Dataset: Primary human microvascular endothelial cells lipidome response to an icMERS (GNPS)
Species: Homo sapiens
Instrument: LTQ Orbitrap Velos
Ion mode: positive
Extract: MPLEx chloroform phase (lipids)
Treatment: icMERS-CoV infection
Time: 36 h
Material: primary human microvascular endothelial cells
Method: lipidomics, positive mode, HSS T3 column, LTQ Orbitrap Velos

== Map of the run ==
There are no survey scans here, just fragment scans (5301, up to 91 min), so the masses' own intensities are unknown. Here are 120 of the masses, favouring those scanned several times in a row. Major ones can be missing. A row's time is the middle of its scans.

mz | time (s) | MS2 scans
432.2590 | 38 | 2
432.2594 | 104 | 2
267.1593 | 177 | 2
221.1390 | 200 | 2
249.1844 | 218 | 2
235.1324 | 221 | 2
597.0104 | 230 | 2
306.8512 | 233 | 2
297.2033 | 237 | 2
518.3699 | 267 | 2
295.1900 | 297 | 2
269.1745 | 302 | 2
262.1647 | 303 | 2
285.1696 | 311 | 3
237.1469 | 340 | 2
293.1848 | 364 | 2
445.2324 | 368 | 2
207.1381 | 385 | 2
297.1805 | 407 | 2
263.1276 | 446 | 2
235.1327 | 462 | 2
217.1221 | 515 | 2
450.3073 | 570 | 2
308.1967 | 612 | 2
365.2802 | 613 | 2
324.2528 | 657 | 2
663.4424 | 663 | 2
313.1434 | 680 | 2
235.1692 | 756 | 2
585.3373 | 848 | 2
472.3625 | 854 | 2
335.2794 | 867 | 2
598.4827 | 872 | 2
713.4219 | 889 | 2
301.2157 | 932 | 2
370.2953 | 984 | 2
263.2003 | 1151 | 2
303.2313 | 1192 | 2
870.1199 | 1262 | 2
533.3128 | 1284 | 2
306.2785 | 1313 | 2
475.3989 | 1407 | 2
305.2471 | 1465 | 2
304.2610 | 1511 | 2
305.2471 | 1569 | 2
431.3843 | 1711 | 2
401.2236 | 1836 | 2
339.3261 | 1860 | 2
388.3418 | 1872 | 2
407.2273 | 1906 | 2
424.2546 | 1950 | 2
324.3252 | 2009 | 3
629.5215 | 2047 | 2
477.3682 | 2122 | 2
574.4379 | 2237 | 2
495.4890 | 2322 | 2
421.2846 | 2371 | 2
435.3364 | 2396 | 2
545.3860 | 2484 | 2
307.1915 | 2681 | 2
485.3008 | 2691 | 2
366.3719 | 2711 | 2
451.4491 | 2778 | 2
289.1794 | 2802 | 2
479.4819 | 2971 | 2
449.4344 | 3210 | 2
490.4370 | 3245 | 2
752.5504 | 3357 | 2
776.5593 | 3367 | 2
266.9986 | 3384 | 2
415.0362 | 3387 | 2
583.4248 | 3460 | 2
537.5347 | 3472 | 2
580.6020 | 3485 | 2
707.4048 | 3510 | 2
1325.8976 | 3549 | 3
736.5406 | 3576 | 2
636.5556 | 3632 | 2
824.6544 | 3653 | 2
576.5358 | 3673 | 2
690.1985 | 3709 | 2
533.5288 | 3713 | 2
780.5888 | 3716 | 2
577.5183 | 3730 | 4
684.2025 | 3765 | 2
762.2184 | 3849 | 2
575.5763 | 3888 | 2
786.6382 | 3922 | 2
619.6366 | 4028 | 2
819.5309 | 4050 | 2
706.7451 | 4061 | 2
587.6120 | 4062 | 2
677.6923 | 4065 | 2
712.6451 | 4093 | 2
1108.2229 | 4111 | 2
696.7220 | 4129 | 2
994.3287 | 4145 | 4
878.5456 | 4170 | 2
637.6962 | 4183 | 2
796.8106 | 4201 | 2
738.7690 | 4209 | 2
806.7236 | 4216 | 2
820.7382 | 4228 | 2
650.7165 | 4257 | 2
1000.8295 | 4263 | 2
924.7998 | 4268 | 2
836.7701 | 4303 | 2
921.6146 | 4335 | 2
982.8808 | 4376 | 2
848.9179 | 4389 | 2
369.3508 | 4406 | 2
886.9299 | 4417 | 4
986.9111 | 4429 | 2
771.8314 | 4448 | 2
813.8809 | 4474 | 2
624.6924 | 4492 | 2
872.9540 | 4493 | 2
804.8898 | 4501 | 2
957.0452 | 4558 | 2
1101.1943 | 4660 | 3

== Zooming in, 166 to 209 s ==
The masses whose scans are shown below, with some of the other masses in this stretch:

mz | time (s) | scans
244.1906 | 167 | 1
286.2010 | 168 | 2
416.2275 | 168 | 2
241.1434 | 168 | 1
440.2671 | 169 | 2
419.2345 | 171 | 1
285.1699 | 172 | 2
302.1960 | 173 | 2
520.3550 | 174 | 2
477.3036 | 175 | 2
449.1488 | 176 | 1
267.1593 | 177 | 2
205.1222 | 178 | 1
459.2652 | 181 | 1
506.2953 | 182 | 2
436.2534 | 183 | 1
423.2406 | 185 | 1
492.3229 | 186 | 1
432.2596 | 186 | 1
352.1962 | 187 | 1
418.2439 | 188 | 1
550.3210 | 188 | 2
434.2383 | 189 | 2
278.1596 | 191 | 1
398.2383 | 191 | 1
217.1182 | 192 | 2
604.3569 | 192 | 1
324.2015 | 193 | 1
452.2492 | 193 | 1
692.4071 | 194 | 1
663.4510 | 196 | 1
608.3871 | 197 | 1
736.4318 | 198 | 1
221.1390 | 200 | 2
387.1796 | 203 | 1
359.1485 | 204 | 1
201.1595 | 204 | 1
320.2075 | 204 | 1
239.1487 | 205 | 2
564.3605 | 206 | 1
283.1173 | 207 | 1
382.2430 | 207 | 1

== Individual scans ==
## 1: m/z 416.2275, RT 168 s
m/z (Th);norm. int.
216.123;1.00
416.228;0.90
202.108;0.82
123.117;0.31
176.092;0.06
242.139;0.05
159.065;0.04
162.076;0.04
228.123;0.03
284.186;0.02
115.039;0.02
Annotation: Peaks explained: 216.123 C10H18NO4+, 202.108 C9H16NO4+, 176.092 C7H14NO4+, 123.117 C9H15+. Tentative composition C20H34NO8+.

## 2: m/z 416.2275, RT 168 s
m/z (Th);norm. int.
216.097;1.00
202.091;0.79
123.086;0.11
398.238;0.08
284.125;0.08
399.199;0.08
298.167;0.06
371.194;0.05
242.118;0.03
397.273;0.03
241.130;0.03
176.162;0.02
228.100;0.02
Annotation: Composition C20H34NO8+; not identified further. This scan alone may not settle the call.

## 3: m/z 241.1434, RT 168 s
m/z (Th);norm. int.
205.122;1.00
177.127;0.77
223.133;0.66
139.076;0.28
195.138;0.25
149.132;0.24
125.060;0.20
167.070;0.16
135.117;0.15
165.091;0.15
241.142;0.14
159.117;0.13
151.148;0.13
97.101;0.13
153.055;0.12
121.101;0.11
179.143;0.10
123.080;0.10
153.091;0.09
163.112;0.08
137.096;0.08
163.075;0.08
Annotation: Level 3: related to the [M+H]+ ion of 11a-Hydroxy-4,4,9-trimethyl-9-vinyl-1,2,3,4,9,10,11,11a-octahydrodibenzo[c,e]oxepine-5,7-dione, C=CC1(C)C=C2C(=O)OC(=O)C3=C(CCCC3(C)C)C2(O)CC1, with -C6H4 (-76.0313 Da). That gives C13H20O4 ([M+H]+). The formula is firmer than the structure.

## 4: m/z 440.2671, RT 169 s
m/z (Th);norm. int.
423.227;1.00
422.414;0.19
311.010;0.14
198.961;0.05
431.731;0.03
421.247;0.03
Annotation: Composition C20H42NO7S+; not identified further. This scan alone may not settle the call.

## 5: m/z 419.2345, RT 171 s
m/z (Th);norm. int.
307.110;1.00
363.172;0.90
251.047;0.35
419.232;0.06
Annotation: Mass differences fit C4H8 to 363.172. Assigned product ions: 363.172 C20H28O4P+, 307.110 C16H20O4P+, 251.047 C12H12O4P+. Tentatively CC(C)(C)c1ccc(OP(=O)(O)Oc2ccccc2C(C)(C)C)c(C(C)(C)C)c1 or a related isomer (C24H35O4P, [M+H]+). Likely class: Organic phosphoric acids and derivatives.
Structure candidates for C24H35O4P [M+H]+, most likely first: CC(C)(C)c1ccc(OP(=O)(O)Oc2ccccc2C(C)(C)C)c(C(C)(C)C)c1 (20%); CC(C)(C)c1ccc(OP(=O)(O)Oc2ccc(C(C)(C)C)cc2C(C)(C)C)cc1 (in silico) (5%); not listed (75%)

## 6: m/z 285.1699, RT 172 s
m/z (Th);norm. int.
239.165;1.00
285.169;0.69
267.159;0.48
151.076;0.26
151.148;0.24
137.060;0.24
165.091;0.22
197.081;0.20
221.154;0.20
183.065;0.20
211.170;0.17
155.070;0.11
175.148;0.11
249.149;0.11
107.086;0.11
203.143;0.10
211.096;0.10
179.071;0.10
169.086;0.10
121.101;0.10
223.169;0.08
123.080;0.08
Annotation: Assigned product ions: 267.159 C15H23O4+, 239.165 C14H23O3+. C15H25O5+; most likely C15H24O5 as [M+H]+. No structure assigned.

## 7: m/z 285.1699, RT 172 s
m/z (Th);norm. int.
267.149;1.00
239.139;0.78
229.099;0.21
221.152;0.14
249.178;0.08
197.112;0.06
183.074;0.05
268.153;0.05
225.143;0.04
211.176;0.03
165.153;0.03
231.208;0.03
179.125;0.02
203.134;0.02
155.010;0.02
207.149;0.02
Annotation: Composition C15H25O5+; not identified further. This scan alone may not settle the call. Some main peaks are unassigned, so the spectrum may be mixed.

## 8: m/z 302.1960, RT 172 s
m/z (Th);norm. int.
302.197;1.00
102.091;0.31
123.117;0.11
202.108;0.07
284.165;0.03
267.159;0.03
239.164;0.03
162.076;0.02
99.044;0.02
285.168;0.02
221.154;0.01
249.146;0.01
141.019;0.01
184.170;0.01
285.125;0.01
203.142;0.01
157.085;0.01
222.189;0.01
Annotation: Comes out with scan 6, and the two masses fit one molecule, C15H24O5, as [M+H]+ there and [M+NH4]+ here. The ion is then C15H28NO5+.

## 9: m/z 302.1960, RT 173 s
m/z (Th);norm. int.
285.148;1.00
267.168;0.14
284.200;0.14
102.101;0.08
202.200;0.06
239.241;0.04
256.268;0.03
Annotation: Elutes with scan 6, and the two masses fit one molecule, C15H24O5, as [M+H]+ there and [M+NH4]+ here. So this ion is probably C15H28NO5+.

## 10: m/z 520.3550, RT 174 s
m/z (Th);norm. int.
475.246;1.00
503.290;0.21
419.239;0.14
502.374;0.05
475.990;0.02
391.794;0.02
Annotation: Tentative composition C30H51NO4P+. This scan alone may not settle the call. Some main peaks are unassigned, so the spectrum may be mixed.

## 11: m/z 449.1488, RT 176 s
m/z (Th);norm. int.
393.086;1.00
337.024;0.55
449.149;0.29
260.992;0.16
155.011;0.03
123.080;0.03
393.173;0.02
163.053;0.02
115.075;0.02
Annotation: Mass differences fit C4H8 to 393.086. Tentative composition C19H31O8P2+. This scan alone may not settle the call.
Structure candidates for C19H30O8P2 [M+H]+, most likely first: CC(C)(C)c1ccc(OP2(=O)OCC3(COP(=O)(O)OC3)CO2)c(C(C)(C)C)c1 (32%); not listed (68%)

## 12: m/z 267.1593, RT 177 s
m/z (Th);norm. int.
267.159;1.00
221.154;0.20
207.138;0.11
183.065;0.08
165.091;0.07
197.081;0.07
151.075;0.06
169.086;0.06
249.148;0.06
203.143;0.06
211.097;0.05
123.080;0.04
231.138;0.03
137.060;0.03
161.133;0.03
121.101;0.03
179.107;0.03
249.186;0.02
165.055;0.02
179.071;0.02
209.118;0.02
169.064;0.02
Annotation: Fragments: 221.154 C14H21O2+, 207.138 C13H19O2+, 183.065 C9H11O4+, 165.091 C10H13O2+. Composition C15H23O4+; not identified further.

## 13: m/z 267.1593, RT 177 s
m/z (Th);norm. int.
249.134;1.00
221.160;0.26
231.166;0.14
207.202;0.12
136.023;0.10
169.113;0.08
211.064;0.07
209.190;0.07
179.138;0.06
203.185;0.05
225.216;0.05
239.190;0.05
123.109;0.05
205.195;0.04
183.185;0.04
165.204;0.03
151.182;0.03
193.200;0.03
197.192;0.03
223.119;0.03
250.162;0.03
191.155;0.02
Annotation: Composition C15H23O4+; not identified further. This scan alone may not settle the call. Some main peaks are unassigned, so the spectrum may be mixed.

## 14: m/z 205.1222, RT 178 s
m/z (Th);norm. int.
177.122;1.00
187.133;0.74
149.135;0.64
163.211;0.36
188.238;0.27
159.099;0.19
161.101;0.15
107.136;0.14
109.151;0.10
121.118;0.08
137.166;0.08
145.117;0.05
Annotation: Composition C13H17O2+; not identified further. This scan alone may not settle the call. Some main peaks are unassigned, so the spectrum may be mixed.

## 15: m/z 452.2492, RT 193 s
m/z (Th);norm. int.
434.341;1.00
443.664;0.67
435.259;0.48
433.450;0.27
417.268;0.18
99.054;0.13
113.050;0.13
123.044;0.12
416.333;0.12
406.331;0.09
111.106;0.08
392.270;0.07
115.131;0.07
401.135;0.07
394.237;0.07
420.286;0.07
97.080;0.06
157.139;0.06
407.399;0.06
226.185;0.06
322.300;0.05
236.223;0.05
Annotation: Tentative composition C20H38NO10+. Another ion of the same compound would help confirm this. Some main peaks are unassigned, so the spectrum may be mixed.

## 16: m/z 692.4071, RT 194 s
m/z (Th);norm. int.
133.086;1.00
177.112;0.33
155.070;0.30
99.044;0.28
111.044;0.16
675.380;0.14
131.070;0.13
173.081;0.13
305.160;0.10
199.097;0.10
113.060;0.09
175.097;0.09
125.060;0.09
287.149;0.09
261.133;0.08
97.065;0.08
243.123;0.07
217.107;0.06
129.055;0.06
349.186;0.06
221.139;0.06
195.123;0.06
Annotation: Mass differences fit NH3 to 675.380. Assigned ions: 675.380 C30H59O16+, 177.112 C8H17O4+, 155.070 C8H11O3+, 133.086 C6H13O3+, 111.044 C6H7O2+, 99.044 C5H7O2+. Tentative composition C30H62NO16+.

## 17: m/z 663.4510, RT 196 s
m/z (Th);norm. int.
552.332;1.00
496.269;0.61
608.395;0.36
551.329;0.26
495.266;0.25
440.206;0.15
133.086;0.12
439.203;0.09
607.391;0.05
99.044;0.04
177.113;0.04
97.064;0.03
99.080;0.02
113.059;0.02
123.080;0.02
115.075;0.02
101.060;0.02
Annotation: Assigned ions: 607.391 C38H56O4P+, 551.329 C34H48O4P+, 495.266 C30H40O4P+, 439.203 C26H32O4P+. Composition C42H64O4P+; not identified further.

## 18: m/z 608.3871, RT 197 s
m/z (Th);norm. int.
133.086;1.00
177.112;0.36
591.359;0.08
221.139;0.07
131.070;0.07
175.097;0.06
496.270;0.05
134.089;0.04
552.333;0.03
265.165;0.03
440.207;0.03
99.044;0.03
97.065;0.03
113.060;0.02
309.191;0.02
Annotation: Assigned product ions: 177.112 C8H17O4+, 133.086 C6H13O3+. [M+NH4]+ of C26H54O14; best candidate, uncertain: HO-PEG13-OH, OCCOCCOCCOCCOCCOCCOCCOCCOCCOCCOCCOCCOCCO. Likely class: Organooxygen compounds.
Structure candidates for C26H54O14 [M+NH4]+, most likely first: HO-PEG13-OH, OCCOCCOCCOCCOCCOCCOCCOCCOCCOCCOCCOCCOCCO (59%); not listed (41%)

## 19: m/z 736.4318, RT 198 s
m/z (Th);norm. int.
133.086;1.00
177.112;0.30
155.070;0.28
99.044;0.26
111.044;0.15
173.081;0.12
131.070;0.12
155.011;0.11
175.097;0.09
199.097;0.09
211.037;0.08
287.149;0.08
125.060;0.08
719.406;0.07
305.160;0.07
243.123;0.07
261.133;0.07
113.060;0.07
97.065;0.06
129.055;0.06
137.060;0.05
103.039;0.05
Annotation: Fragment formulas: 177.112 C8H17O4+, 155.070 C8H11O3+, 133.086 C6H13O3+. Tentative composition C32H66NO17+.

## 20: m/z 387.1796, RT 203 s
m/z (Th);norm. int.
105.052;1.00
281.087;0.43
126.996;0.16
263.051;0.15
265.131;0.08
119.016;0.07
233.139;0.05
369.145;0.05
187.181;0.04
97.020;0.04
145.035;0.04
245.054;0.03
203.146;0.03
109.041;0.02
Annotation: Tentative composition C22H27O6+. This scan alone may not settle the call. Some main peaks are unassigned, so the spectrum may be mixed.

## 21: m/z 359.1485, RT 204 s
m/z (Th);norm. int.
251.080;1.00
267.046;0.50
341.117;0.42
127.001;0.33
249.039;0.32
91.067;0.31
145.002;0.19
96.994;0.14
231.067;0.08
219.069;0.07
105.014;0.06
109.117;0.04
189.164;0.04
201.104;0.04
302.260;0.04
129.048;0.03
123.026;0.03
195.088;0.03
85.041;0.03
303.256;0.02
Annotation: Tentative composition C20H23O6+. This scan alone may not settle the call. Some main peaks are unassigned, so the spectrum may be mixed.

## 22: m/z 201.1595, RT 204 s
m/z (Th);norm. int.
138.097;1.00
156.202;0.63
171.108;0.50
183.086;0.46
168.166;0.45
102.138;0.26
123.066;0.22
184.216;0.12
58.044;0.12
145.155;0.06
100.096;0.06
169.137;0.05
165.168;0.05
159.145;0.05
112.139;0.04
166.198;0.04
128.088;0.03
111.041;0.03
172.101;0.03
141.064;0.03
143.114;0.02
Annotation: Tentative composition C10H21N2O2+. Some main peaks are unassigned, so the spectrum may be mixed.

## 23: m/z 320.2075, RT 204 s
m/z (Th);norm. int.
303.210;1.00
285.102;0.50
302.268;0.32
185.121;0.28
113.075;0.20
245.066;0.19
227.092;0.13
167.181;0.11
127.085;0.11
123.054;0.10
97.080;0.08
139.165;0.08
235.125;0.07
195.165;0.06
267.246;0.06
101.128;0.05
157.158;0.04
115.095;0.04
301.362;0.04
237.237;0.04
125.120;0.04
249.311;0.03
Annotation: Tentative composition C15H30NO6+. This scan alone may not settle the call. Some main peaks are unassigned, so the spectrum may be mixed.

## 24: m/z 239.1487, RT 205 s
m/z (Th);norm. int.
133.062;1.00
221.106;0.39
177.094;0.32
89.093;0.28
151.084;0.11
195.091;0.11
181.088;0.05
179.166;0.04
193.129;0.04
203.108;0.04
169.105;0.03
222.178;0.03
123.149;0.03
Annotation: Composition C10H23O6+; not identified further. This scan alone may not settle the call. Some main peaks are unassigned, so the spectrum may be mixed.

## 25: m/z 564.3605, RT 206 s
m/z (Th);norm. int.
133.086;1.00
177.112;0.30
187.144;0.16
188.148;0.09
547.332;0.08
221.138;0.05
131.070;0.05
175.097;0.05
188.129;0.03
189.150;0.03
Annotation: Peaks explained: 547.332 C24H51O13+, 221.138 C10H21O5+, 177.112 C8H17O4+, 175.097 C8H15O4+, 133.086 C6H13O3+, 131.070 C6H11O3+. dodecaethylene glycol, OCCOCCOCCOCCOCCOCCOCCOCCOCCOCCOCCOCCO or a close isomer (C24H50O13, [M+NH4]+). Likely class: Organooxygen compounds.
Structure candidates for C24H50O13 [M+NH4]+, most likely first: dodecaethylene glycol, OCCOCCOCCOCCOCCOCCOCCOCCOCCOCCOCCOCCO (45%); not listed (55%)

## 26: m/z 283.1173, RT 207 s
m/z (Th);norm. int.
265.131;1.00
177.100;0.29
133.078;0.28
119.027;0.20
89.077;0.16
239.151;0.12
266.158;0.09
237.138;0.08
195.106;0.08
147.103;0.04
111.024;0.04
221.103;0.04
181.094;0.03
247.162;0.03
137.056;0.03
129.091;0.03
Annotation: Tentative composition C14H19O6+. This scan alone may not settle the call. Some main peaks are unassigned, so the spectrum may be mixed.

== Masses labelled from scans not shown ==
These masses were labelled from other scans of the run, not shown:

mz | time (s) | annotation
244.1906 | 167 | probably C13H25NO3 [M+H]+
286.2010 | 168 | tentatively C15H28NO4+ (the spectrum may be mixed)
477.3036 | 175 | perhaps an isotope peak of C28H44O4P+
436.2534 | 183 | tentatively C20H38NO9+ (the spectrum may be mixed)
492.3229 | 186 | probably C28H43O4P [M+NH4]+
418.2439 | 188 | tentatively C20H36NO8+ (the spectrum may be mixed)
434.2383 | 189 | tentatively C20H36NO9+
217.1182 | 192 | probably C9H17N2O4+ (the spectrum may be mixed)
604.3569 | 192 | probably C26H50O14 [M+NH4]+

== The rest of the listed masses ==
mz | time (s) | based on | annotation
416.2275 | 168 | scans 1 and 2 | tentatively C20H34NO8+
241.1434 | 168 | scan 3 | probably C13H20O4 [M+H]+
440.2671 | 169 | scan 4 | probably C20H42NO7S+
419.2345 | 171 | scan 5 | tentatively CC(C)(C)c1ccc(OP(=O)(O)Oc2ccccc2C(C)(C)C)c(C(C)(C)C)c1 or an isomer, C24H35O4P [M+H]+, usually a lab contaminant
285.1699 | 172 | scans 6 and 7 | probably C15H24O5 [M+H]+
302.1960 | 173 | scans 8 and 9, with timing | probably [M+NH4]+ of the molecule that gives 285.1699 (C15H24O5)
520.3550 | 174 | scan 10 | tentatively C30H51NO4P+ (the spectrum may be mixed)
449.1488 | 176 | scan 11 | tentatively C19H31O8P2+
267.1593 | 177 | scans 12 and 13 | C15H23O4+
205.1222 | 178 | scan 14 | probably C13H17O2+ (the spectrum may be mixed)
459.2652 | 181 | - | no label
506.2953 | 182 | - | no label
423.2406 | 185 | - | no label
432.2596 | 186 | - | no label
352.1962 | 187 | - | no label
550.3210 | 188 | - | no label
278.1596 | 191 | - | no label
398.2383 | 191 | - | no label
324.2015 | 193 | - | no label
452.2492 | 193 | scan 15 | tentatively C20H38NO10+ (the spectrum may be mixed)
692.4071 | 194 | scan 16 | tentatively C30H62NO16+
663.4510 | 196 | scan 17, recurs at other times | probably C42H64O4P+ (perhaps background, or a peak's tail)
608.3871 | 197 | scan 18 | tentatively HO-PEG13-OH, C26H54O14 [M+NH4]+, usually a lab contaminant
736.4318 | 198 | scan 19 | tentatively C32H66NO17+
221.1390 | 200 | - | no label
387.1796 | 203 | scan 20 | tentatively C22H27O6+ (the spectrum may be mixed)
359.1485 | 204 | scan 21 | tentatively C20H23O6+ (the spectrum may be mixed)
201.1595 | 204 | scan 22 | tentatively C10H21N2O2+ (the spectrum may be mixed)
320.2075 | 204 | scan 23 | tentatively C15H30NO6+ (the spectrum may be mixed)
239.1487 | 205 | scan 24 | probably C10H23O6+ (the spectrum may be mixed)
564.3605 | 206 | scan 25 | dodecaethylene glycol or an isomer, C24H50O13 [M+NH4]+, usually a lab contaminant
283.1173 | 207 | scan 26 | tentatively C14H19O6+ (the spectrum may be mixed)
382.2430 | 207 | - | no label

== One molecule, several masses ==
- At 172 s, 2 masses probably come from one molecule, C15H24O5: 285.1699 [M+H]+ and 302.1960 [M+NH4]+.